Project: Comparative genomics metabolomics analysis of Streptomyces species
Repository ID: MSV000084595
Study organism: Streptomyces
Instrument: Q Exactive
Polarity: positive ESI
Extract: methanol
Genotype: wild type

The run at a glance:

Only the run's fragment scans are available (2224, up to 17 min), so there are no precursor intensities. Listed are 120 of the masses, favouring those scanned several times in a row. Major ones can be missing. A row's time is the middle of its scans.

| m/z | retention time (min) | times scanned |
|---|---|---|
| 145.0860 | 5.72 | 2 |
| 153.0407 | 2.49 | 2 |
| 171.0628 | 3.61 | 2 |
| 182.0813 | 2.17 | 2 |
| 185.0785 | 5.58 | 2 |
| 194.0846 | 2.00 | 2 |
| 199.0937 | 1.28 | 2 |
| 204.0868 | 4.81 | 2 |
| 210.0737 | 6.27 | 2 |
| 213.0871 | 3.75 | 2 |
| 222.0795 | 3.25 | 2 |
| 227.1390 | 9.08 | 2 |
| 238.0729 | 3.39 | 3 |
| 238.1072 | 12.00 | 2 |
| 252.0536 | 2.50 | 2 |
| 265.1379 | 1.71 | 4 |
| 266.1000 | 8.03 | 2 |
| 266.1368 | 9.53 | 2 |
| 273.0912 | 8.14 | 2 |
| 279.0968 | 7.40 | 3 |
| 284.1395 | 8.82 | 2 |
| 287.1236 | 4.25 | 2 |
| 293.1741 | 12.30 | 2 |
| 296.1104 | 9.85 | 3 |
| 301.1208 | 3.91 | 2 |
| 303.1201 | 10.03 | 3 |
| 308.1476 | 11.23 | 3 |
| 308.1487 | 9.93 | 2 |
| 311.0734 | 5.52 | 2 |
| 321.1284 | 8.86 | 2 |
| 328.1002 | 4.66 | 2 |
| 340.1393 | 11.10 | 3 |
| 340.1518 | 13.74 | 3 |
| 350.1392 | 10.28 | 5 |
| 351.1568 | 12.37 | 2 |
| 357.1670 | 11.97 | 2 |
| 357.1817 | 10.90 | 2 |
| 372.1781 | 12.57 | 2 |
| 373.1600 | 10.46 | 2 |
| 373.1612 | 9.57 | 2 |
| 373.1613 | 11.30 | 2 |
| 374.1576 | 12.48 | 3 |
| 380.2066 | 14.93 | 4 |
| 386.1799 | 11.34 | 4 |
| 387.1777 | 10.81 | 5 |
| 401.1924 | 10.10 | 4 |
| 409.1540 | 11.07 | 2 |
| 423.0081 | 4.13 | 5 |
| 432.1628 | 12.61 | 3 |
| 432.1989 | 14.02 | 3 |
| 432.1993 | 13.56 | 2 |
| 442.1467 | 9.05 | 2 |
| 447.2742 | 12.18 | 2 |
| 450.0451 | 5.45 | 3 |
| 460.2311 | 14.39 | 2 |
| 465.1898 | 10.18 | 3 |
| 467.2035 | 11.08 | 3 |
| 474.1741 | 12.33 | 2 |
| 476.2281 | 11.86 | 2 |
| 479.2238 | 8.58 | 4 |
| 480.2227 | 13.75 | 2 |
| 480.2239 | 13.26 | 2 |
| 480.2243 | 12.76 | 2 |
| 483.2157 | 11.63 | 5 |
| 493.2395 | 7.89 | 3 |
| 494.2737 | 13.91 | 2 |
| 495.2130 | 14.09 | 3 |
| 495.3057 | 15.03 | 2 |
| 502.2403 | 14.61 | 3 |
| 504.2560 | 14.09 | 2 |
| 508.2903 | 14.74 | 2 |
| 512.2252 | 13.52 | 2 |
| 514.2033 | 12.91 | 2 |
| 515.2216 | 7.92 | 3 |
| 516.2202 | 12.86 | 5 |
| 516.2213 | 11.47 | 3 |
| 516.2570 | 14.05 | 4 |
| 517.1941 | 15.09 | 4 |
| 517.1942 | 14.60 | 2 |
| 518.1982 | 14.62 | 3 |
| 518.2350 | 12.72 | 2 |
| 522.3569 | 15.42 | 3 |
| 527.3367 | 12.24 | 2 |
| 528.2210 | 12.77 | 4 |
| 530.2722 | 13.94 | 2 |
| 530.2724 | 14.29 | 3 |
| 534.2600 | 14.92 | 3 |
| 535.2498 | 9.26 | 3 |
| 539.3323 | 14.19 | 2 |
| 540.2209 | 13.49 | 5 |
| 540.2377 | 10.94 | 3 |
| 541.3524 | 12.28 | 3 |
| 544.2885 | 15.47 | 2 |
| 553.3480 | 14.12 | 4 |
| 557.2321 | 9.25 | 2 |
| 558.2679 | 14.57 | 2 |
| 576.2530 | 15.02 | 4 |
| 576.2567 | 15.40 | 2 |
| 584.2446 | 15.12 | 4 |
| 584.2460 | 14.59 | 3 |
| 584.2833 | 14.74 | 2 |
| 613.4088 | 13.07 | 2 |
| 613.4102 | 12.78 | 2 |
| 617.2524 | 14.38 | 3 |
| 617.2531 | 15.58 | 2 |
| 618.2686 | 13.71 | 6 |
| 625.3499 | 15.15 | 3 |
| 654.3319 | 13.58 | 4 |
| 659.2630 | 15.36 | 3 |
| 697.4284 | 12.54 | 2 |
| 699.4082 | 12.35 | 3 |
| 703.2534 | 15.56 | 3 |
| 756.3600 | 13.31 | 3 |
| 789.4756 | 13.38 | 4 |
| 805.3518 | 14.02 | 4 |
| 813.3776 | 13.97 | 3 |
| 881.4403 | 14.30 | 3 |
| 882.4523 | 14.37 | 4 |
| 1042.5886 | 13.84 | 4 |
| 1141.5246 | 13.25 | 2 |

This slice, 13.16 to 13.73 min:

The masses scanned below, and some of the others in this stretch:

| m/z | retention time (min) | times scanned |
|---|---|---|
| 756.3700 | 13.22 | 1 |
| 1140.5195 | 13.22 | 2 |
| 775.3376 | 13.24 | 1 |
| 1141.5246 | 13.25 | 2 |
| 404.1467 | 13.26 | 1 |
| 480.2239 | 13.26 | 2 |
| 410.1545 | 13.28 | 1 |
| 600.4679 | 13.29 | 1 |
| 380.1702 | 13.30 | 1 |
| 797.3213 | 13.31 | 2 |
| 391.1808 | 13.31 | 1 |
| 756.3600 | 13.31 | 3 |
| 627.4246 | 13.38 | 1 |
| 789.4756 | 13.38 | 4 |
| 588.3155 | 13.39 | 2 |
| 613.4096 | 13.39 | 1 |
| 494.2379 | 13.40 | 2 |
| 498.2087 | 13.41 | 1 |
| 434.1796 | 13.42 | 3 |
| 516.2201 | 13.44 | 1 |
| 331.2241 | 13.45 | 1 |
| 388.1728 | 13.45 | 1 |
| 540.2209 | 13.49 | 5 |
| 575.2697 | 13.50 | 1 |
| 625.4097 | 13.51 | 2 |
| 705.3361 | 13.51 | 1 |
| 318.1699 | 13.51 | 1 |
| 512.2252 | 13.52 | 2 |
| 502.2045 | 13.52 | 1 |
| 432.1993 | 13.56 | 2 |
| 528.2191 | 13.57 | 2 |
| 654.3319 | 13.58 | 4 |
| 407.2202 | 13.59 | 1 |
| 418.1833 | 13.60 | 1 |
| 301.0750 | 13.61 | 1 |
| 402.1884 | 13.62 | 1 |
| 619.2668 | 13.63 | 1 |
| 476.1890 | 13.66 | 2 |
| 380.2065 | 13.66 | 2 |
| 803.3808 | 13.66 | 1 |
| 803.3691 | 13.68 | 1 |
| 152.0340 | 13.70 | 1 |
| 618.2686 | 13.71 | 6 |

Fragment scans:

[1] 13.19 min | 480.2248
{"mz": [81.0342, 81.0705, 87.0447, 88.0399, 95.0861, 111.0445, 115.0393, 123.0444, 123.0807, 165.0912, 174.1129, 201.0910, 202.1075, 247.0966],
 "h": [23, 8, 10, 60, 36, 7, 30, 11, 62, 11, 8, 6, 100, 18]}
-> C24H34NO9+; most likely C24H33NO9 as [M+H]+. No structure assigned.
Peaks: 247.0966: C14H15O4+; 202.1075: C9H16NO4+; 201.0910: C13H13O2+; 174.1129: C8H16NO3+; 165.0912: C10H13O2+; 123.0807: C8H11O+; 123.0444: C7H7O2+; 115.0393: C5H7O3+; 111.0445: C6H7O2+; 95.0861: C7H11+; 88.0399: C3H6NO2+; 87.0447: C4H7O2+; 81.0705: C6H9+; 81.0342: C5H5O+

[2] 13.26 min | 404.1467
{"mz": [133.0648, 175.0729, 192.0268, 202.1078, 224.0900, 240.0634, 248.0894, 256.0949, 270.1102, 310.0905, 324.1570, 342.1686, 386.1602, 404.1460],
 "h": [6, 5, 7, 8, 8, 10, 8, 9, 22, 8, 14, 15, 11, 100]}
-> Best ion formula, uncertain: C22H23NNaO5+.
Peaks: 404.1460: C22H23NNaO5+ precursor; 270.1102: C14H17NNaO3+; 256.0949: C13H15NNaO3+; 248.0894: C11H15NNaO4+; 240.0634: C12H11NNaO3+; 224.0900: C9H15NNaO4+; 202.1078: C9H16NO4+; 192.0268: C7H7NNaO4+; 175.0729: C9H12NaO2+; 133.0648: C9H9O+

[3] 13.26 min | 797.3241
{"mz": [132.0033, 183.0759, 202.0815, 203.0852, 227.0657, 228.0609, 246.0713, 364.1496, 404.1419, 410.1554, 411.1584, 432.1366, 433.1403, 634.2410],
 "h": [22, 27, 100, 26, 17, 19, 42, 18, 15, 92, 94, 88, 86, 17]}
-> Formula: undetermined. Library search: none.

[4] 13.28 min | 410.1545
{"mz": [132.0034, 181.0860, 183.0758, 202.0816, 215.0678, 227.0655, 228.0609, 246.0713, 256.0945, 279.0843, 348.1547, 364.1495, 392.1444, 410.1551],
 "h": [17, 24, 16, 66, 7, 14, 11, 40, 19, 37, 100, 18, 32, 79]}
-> Losses from the precursor: H2O to 392.1444, CH2O2 to 364.1495. Formula: undetermined. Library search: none.

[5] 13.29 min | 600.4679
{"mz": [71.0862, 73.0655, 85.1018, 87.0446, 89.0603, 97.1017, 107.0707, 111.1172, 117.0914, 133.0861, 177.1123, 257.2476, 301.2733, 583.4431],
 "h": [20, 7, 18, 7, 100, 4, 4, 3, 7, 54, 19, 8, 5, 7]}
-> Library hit: Polidocanol; C30H62O10; [M+NH4]+; CCCCCCCCCCCCOCCOCCOCCOCCOCCOCCOCCOCCOCCO. Branching and double-bond position are not determined by this spectrum. Belongs to Organic oxygen compounds / Organooxygen compounds.
Peaks: 583.4431: C30H63O10+; 257.2476: C16H33O2+; 177.1123: C8H17O4+; 133.0861: C6H13O3+; 117.0914: C6H13O2+; 111.1172: C8H15+; 107.0707: C4H11O3+; 97.1017: C7H13+; 89.0603: C4H9O2+; 87.0446: C4H7O2+; 85.1018: C6H13+; 73.0655: C4H9O+; 71.0862: C5H11+

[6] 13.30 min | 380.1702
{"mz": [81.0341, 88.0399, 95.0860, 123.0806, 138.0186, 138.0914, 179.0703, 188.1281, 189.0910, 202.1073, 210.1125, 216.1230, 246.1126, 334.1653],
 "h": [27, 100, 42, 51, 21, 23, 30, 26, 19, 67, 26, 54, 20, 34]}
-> C19H26NO7+; most likely C19H25NO7 as [M+H]+. No structure assigned.
Peaks: 334.1653: C18H24NO5+; 246.1126: C14H16NO3+; 216.1230: C10H18NO4+; 210.1125: C11H16NO3+; 202.1073: C9H16NO4+; 189.0910: C12H13O2+; 188.1281: C9H18NO3+; 179.0703: C10H11O3+; 138.0914: C8H12NO+; 138.0186: C6H4NO3+; 123.0806: C8H11O+; 95.0860: C7H11+; 88.0399: C3H6NO2+; 81.0341: C5H5O+

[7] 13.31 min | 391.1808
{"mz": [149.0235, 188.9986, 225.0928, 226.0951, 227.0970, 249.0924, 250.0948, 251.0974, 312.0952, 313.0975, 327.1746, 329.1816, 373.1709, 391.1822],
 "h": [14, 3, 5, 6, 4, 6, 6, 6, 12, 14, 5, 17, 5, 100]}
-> Losses from the precursor: H2O to 373.1709. Formula: undetermined. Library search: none.

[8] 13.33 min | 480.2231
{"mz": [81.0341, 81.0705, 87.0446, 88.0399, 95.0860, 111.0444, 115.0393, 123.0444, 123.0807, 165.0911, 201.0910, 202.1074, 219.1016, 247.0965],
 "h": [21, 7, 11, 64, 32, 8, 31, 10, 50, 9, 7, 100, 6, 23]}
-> C24H34NO9+; most likely C24H33NO9 as [M+H]+. No structure assigned.
Peaks: 247.0965: C14H15O4+; 219.1016: C13H15O3+; 202.1074: C9H16NO4+; 201.0910: C13H13O2+; 165.0911: C10H13O2+; 123.0807: C8H11O+; 123.0444: C7H7O2+; 115.0393: C5H7O3+; 111.0444: C6H7O2+; 95.0860: C7H11+; 88.0399: C3H6NO2+; 87.0446: C4H7O2+; 81.0705: C6H9+; 81.0341: C5H5O+

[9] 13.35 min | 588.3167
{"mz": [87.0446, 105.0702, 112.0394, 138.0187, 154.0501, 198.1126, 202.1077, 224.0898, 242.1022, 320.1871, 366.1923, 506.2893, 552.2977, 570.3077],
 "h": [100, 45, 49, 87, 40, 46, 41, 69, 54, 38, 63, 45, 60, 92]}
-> Formula only (level 4): ion C32H46NO9+; adduct uncertain.
Peaks: 570.3077: C32H44NO8+; 552.2977: C32H42NO7+; 506.2893: C28H42O8+•; 366.1923: C19H28NO6+; 320.1871: C18H26NO4+; 242.1022: C11H16NO5+; 202.1077: C9H16NO4+; 198.1126: C10H16NO3+; 154.0501: C7H8NO3+; 138.0187: C6H4NO3+; 112.0394: C5H6NO2+; 105.0702: C8H9+; 87.0446: C4H7O2+

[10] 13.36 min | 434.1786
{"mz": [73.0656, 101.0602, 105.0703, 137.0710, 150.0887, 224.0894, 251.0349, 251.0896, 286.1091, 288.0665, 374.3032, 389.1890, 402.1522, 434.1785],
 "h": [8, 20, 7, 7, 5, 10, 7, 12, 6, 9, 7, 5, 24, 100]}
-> Losses from the precursor: CH4O to 402.1522. Fragments with one fitting formula: 137.0710 C7H9N2O+, 105.0703 C8H9+, 101.0602 C5H9O2+. Ranked ion formulas (unconfirmed): C18H24N7O6+ 0.09. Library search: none.

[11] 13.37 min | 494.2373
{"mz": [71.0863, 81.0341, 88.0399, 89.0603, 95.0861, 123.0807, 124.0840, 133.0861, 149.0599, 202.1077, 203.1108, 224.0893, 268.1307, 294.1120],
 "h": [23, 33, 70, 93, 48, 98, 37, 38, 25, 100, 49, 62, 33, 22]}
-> Fragments with one fitting formula: 133.0861 C6H13O3+, 123.0807 C8H11O+, 95.0861 C7H11+, 89.0603 C4H9O2+, 88.0399 C3H6NO2+, 81.0341 C5H5O+, 71.0863 C5H11+. Possible markers: 133.0861 (polyethylene glycol unit), 89.0603 (polyethylene glycol unit). Formula: undetermined. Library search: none.

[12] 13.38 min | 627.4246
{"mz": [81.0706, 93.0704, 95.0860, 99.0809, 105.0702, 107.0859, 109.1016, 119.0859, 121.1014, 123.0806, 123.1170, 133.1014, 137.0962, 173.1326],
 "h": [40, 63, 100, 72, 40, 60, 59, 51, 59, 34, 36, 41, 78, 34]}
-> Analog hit: carbenoxolone | CC1(C(=O)O)CCC2(C)CCC3(C)C(=CC(=O)C4C5(C)CCC(OC(=O)CCC(=O)O)C(C)(C)C5CCC43C)C2C1 | [M+H]+ | delta +56.0626 | +C4H8. Likely C38H58O7, observed as [M+H]+. The scaffold is a hypothesis.
Peaks: 173.1326: C13H17+; 133.1014: C10H13+; 123.1170: C9H15+; 123.0806: C8H11O+; 121.1014: C9H13+; 119.0859: C9H11+; 109.1016: C8H13+; 107.0859: C8H11+; 105.0702: C8H9+; 95.0860: C7H11+; 93.0704: C7H9+; 81.0706: C6H9+

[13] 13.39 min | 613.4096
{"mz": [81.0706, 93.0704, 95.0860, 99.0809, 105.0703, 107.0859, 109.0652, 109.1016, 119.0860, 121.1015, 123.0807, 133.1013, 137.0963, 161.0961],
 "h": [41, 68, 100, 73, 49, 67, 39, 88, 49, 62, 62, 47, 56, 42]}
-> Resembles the [M+H]+ spectrum of carbenoxolone (CC1(C(=O)O)CCC2(C)CCC3(C)C(=CC(=O)C4C5(C)CCC(OC(=O)CCC(=O)O)C(C)(C)C5CCC43C)C2C1, m/z 571.3629); the precursor differs by +C3H6. That gives C37H56O7 ([M+H]+). The scaffold is a hypothesis.
Peaks: 161.0961: C11H13O+; 137.0963: C9H13O+; 133.1013: C10H13+; 123.0807: C8H11O+; 121.1015: C9H13+; 119.0860: C9H11+; 109.1016: C8H13+; 109.0652: C7H9O+; 107.0859: C8H11+; 105.0703: C8H9+; 95.0860: C7H11+; 93.0704: C7H9+; 81.0706: C6H9+

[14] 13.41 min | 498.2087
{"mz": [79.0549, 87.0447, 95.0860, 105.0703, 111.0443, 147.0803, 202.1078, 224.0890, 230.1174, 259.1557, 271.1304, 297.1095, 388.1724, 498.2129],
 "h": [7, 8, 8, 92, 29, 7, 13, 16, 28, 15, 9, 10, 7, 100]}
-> Ranked ion formulas (unconfirmed): C22H32N3O10+ 0.75. If right, neutral C22H31N3O10, [M+H]+. If C22H32N3O10+: fragments: 388.1724 C16H26N3O8+, 297.1095 C13H17N2O6+, 271.1304 C12H19N2O5+, 230.1174 C14H16NO2+, 224.0890 C6H14N3O6+, 202.1078 C9H16NO4+, 147.0803 C10H11O+, 111.0443 C6H7O2+, 105.0703 C8H9+, 95.0860 C7H11+, 87.0447 C4H7O2+, 79.0549 C6H7+. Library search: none.

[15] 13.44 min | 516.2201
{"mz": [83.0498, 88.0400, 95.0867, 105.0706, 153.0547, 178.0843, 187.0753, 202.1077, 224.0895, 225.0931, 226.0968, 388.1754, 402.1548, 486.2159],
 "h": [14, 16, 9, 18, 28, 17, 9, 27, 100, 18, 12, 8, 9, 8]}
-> Fragments with one fitting formula: 153.0547 C8H9O3+, 105.0706 C8H9+, 88.0400 C3H6NO2+, 83.0498 C5H7O+. Formula: undetermined. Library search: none.

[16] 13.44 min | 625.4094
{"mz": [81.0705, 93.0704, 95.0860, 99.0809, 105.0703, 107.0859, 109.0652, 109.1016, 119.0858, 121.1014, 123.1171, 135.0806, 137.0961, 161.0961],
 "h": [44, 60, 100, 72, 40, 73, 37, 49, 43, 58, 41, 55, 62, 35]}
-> Ranked ion formulas (unconfirmed): C38H57O7+ 0.68. If right, neutral C38H56O7, [M+H]+. If C38H57O7+: assigned ions: 161.0961 C11H13O+, 137.0961 C9H13O+, 135.0806 C9H11O+, 123.1171 C9H15+, 121.1014 C9H13+, 119.0858 C9H11+, 109.1016 C8H13+, 109.0652 C7H9O+, 107.0859 C8H11+, 105.0703 C8H9+, 99.0809 C6H11O+, 95.0860 C7H11+, 93.0704 C7H9+, 81.0705 C6H9+. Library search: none.

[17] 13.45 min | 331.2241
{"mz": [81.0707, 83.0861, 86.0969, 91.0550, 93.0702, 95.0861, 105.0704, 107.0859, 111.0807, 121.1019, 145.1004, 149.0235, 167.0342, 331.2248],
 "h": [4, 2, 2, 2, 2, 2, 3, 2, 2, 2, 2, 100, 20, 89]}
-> Best ion formula, uncertain: C19H32NaO3+.

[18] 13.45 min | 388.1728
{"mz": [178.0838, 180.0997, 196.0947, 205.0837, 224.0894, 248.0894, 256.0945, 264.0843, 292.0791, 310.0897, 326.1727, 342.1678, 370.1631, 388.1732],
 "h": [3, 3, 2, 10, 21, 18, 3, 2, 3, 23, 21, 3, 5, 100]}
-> C19H27NNaO6+; most likely C19H27NO6 as [M+Na]+. No structure assigned.
Possible structures for C19H27NO6 [M+Na]+ (probability): Harzianic acid, CCCC=CC=CC(O)=C1C(=O)C(CC(O)(C(=O)O)C(C)C)N(C)C1=O (0.44); CCCC=CC=CC(O)=C1C(=O)NC(CC(O)(C(=O)O)C(C)CC)C1=O (in silico) (0.03); something else (0.53)
Peaks: 388.1732: C19H27NNaO6+ precursor; 370.1631: C19H25NNaO5+; 342.1678: C18H25NNaO4+; 326.1727: C18H25NNaO3+; 292.0791: C12H15NNaO6+; 264.0843: C11H15NNaO5+; 256.0945: C13H15NNaO3+; 248.0894: C11H15NNaO4+; 224.0894: C9H15NNaO4+; 205.0837: C10H14NaO3+; 196.0947: C8H15NNaO3+; 180.0997: C8H15NNaO2+; 178.0838: C8H13NNaO2+

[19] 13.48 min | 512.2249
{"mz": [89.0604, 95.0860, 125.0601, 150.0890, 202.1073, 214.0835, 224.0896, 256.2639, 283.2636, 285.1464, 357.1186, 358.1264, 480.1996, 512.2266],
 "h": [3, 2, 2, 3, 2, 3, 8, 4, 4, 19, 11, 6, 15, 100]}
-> C26H35NNaO8+; most likely C26H35NO8 as [M+Na]+. No structure assigned.
Peaks: 512.2266: C26H35NNaO8+ precursor; 480.1996: C25H31NNaO7+; 358.1264: C17H21NNaO6+; 357.1186: C17H20NNaO6+•; 285.1464: C16H22NaO3+; 224.0896: C9H15NNaO4+; 214.0835: C11H13NNaO2+; 202.1073: C9H16NO4+; 150.0890: C7H13NNaO+; 125.0601: C7H9O2+; 95.0860: C7H11+; 89.0604: C4H9O2+

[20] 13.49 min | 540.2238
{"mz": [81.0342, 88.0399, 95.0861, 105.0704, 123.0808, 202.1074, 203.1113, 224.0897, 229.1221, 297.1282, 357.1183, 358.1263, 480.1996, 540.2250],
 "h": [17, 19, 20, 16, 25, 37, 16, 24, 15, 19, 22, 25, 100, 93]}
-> Fragments with one fitting formula: 123.0808 C8H11O+, 105.0704 C8H9+, 95.0861 C7H11+, 88.0399 C3H6NO2+, 81.0342 C5H5O+. Formula: undetermined. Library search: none.

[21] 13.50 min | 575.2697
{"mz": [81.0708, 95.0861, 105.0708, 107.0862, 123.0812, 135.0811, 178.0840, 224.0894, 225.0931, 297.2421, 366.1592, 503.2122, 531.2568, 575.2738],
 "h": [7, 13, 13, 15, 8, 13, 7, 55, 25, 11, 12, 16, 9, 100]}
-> Fragments with one fitting formula: 135.0811 C9H11O+, 123.0812 C8H11O+, 107.0862 C8H11+, 95.0861 C7H11+. Formula: undetermined. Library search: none.

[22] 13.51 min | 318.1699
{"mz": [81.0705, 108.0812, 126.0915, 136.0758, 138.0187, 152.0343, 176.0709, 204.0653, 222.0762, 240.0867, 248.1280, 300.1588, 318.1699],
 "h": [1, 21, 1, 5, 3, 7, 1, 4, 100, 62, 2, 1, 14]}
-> Composition C18H24NO4+; not identified further.
Peaks: 318.1699: C18H24NO4+ precursor; 222.0762: C11H12NO4+; 204.0653: C11H10NO3+; 152.0343: C7H6NO3+; 136.0758: C8H10NO+; 108.0812: C7H10N+

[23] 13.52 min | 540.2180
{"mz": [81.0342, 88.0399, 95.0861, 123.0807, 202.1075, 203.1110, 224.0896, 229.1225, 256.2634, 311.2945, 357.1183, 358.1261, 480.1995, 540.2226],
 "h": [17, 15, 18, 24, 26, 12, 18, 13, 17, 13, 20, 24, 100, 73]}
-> Fragments with one fitting formula: 123.0807 C8H11O+, 95.0861 C7H11+, 88.0399 C3H6NO2+, 81.0342 C5H5O+. Ranked ion formulas (unconfirmed): C26H39NO7PS+ 0.08. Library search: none.

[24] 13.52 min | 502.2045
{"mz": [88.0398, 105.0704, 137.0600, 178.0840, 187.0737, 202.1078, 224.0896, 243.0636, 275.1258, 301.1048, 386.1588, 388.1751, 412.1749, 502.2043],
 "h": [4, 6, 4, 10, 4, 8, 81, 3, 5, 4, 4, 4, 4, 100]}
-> Fragments with one fitting formula: 105.0704 C8H9+. Ranked ion formulas (unconfirmed): C24H33NNaO9+ 0.26. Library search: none.

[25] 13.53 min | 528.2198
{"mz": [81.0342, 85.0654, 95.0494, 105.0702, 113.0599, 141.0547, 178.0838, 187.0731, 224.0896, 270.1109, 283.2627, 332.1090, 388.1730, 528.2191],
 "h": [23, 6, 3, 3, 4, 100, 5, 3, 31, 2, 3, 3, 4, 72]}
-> Fragments with one fitting formula: 141.0547 C7H9O3+, 85.0654 C5H9O+, 81.0342 C5H5O+. Formula: undetermined. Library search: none.

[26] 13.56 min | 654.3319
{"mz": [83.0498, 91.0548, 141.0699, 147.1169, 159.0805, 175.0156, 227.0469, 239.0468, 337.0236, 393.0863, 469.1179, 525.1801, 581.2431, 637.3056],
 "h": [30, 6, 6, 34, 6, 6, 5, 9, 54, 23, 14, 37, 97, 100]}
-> Tentatively CC(C)(C)c1ccc(OP2(=O)OCC3(CO2)COP(=O)(Oc2ccc(C(C)(C)C)cc2C(C)(C)C)OC3)c(C(C)(C)C)c1 (C33H50O8P2, [M+NH4]+). Class: Organic phosphoric acids and derivatives.
Possible structures for C33H50O8P2 [M+NH4]+ (probability): CC(C)(C)c1ccc(OP2(=O)OCC3(CO2)COP(=O)(Oc2ccc(C(C)(C)C)cc2C(C)(C)C)OC3)c(C(C)(C)C)c1 (0.65); something else (0.35)
Peaks: 637.3056: C33H51O8P2+; 581.2431: C29H43O8P2+; 525.1801: C25H35O8P2+; 469.1179: C21H27O8P2+; 393.0863: C15H23O8P2+; 337.0236: C11H15O8P2+; 239.0468: C11H12O4P+; 227.0469: C10H12O4P+; 175.0156: C6H8O4P+; 159.0805: C11H11O+; 147.1169: C11H15+; 141.0699: C11H9+; 91.0548: C7H7+; 83.0498: C5H7O+

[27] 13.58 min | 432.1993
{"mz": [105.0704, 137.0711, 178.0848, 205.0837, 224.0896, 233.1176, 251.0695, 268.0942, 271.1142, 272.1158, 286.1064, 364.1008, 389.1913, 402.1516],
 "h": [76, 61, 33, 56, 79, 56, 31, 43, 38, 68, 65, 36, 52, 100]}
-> Fragments with one fitting formula: 137.0711 C7H9N2O+, 105.0704 C8H9+. Ranked ion formulas (unconfirmed): C19H26N7O5+ 0.08. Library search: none.

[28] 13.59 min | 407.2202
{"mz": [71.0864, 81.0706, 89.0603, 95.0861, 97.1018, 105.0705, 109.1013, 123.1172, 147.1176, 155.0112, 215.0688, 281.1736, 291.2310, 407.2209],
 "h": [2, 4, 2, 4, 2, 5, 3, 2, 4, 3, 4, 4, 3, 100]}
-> Fragments with one fitting formula: 147.1176 C11H15+, 123.1172 C9H15+, 109.1013 C8H13+, 105.0705 C8H9+, 97.1018 C7H13+, 95.0861 C7H11+, 89.0603 C4H9O2+, 81.0706 C6H9+. Possible markers: 89.0603 (polyethylene glycol unit). Formula: undetermined. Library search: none.

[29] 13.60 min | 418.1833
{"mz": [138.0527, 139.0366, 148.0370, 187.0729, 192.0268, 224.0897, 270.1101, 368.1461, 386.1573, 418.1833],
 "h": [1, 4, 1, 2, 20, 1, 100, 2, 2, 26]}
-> C20H29NNaO7+; most likely C20H29NO7 as [M+Na]+. No structure assigned.
Peaks: 418.1833: C20H29NNaO7+ precursor; 270.1101: C14H17NNaO3+; 192.0268: C7H7NNaO4+; 139.0366: C5H8NaO3+

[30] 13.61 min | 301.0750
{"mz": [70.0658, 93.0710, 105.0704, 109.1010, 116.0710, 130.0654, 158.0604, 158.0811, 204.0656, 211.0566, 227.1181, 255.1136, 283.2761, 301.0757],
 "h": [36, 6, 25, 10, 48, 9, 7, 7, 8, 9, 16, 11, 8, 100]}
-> Best ion formula, uncertain: C14H13N4O2S+. A better scan would help confirm this.

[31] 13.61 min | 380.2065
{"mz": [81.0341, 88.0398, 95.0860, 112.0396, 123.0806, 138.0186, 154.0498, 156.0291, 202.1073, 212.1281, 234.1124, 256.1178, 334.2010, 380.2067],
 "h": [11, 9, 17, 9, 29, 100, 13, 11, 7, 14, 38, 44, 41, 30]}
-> C20H30NO6+; most likely C20H29NO6 as [M+H]+. No structure assigned.
Possible structures for C20H29NO6 [M+H]+ (probability): Homoharzianic acid, CCCC=CC=CC(O)=C1C(=O)C(CC(O)(C(=O)O)C(C)CC)N(C)C1=O (0.23); something else (0.77)
Peaks: 380.2067: C20H30NO6+ precursor; 334.2010: C19H28NO4+; 256.1178: C12H18NO5+; 234.1124: C13H16NO3+; 212.1281: C11H18NO3+; 202.1073: C9H16NO4+; 156.0291: C6H6NO4+; 154.0498: C7H8NO3+; 138.0186: C6H4NO3+; 123.0806: C8H11O+; 112.0396: C5H6NO2+; 95.0860: C7H11+; 88.0398: C3H6NO2+; 81.0341: C5H5O+

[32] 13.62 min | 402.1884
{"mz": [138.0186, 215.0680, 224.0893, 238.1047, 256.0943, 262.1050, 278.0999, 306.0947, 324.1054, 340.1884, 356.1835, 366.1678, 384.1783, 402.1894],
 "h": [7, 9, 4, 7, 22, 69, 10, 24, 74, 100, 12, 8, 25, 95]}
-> Comes out with scan 31, and together they fit one molecule, C20H29NO6, as [M+H]+ there and [M+Na]+ here. [M+Na]+ of C20H29NO6; a weak lead is Homoharzianic acid, CCCC=CC=CC(O)=C1C(=O)C(CC(O)(C(=O)O)C(C)CC)N(C)C1=O or something close to it.
Possible structures for C20H29NO6 [M+Na]+ (probability): Homoharzianic acid, CCCC=CC=CC(O)=C1C(=O)C(CC(O)(C(=O)O)C(C)CC)N(C)C1=O (0.37); something else (0.63)
Peaks: 402.1894: C20H29NNaO6+ precursor; 384.1783: C20H27NNaO5+; 356.1835: C19H27NNaO4+; 340.1884: C19H27NNaO3+; 306.0947: C13H17NNaO6+; 278.0999: C12H17NNaO5+; 262.1050: C12H17NNaO4+; 256.0943: C13H15NNaO3+; 238.1047: C10H17NNaO4+; 224.0893: C9H15NNaO4+; 215.0680: C11H12NaO3+; 138.0186: C6H4NO3+

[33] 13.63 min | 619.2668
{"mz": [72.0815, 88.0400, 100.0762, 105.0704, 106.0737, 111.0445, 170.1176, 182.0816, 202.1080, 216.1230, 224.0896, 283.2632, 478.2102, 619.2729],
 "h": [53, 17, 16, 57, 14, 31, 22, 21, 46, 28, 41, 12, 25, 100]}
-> Fragments with one fitting formula: 170.1176 C9H16NO2+, 111.0445 C6H7O2+, 105.0704 C8H9+, 100.0762 C5H10NO+, 88.0400 C3H6NO2+, 72.0815 C4H10N+. Formula: undetermined. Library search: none.

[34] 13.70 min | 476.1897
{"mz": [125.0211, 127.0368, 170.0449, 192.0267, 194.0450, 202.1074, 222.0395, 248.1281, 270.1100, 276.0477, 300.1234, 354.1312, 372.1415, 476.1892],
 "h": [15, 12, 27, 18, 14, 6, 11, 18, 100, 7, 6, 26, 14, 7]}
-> Ranked ion formulas (unconfirmed): C22H31NNaO9+ 0.15. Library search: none.

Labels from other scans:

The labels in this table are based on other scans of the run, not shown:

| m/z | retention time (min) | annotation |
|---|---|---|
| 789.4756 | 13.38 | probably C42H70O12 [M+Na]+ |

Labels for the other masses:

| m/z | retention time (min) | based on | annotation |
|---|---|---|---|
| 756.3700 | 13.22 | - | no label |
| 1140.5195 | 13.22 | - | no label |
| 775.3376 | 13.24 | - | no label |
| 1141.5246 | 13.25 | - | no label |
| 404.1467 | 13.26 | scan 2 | tentatively C22H23NNaO5+ |
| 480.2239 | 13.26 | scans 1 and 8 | probably C24H33NO9 [M+H]+ |
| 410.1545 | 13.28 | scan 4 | no label |
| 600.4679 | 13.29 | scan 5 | putatively Polidocanol or an isomer, C30H62O10 [M+NH4]+, usually a lab contaminant |
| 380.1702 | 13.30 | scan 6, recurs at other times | probably C19H25NO7 [M+H]+ (perhaps background, or a peak's tail) |
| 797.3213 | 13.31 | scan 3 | no label |
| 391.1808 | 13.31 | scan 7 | no label |
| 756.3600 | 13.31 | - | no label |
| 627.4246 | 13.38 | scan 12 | probably C38H58O7 [M+H]+ |
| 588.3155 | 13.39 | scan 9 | C32H46NO9+ |
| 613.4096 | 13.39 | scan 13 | probably C37H56O7 [M+H]+ |
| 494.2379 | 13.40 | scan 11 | no label |
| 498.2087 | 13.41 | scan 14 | no label |
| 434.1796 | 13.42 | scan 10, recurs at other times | no label (perhaps background, or a peak's tail) |
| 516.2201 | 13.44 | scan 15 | no label |
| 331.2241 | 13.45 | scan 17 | tentatively C19H32NaO3+ |
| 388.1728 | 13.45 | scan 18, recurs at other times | probably C19H27NO6 [M+Na]+ (perhaps background, or a peak's tail) |
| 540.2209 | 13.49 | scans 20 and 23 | no label |
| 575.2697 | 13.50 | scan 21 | no label |
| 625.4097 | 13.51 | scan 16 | no label |
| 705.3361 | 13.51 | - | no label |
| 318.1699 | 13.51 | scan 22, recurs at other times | C18H24NO4+ (perhaps background, or a peak's tail) |
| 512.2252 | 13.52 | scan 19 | probably C26H35NO8 [M+Na]+ |
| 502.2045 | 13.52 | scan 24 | no label |
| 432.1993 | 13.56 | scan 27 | no label |
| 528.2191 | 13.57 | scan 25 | no label |
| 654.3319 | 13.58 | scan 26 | tentatively CC(C)(C)c1ccc(OP2(=O)OCC3(CO2)COP(=O)(Oc2ccc(C(C)(C)C)cc2C(C)(C)C)OC3)c(C(C)(C)C)c1, C33H50O8P2 [M+NH4]+, usually a lab contaminant |
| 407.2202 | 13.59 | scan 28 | no label |
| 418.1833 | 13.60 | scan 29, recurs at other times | probably C20H29NO7 [M+Na]+ (perhaps background, or a peak's tail) |
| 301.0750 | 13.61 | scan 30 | tentatively C14H13N4O2S+ |
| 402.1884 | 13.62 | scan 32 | tentatively Homoharzianic acid or an isomer, C20H29NO6 [M+Na]+ |
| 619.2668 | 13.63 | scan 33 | no label |
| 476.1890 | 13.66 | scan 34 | no label |
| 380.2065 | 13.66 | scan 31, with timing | probably [M+H]+ of the molecule that gives 402.1884 (tentatively Homoharzianic acid or an isomer) |
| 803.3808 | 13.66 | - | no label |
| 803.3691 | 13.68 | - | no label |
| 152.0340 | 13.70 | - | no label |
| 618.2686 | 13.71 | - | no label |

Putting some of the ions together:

- At 13.62 min, 2 masses probably come from one molecule, tentatively Homoharzianic acid or an isomer (C20H29NO6): 402.1884 [M+Na]+ and 380.2065 [M+H]+.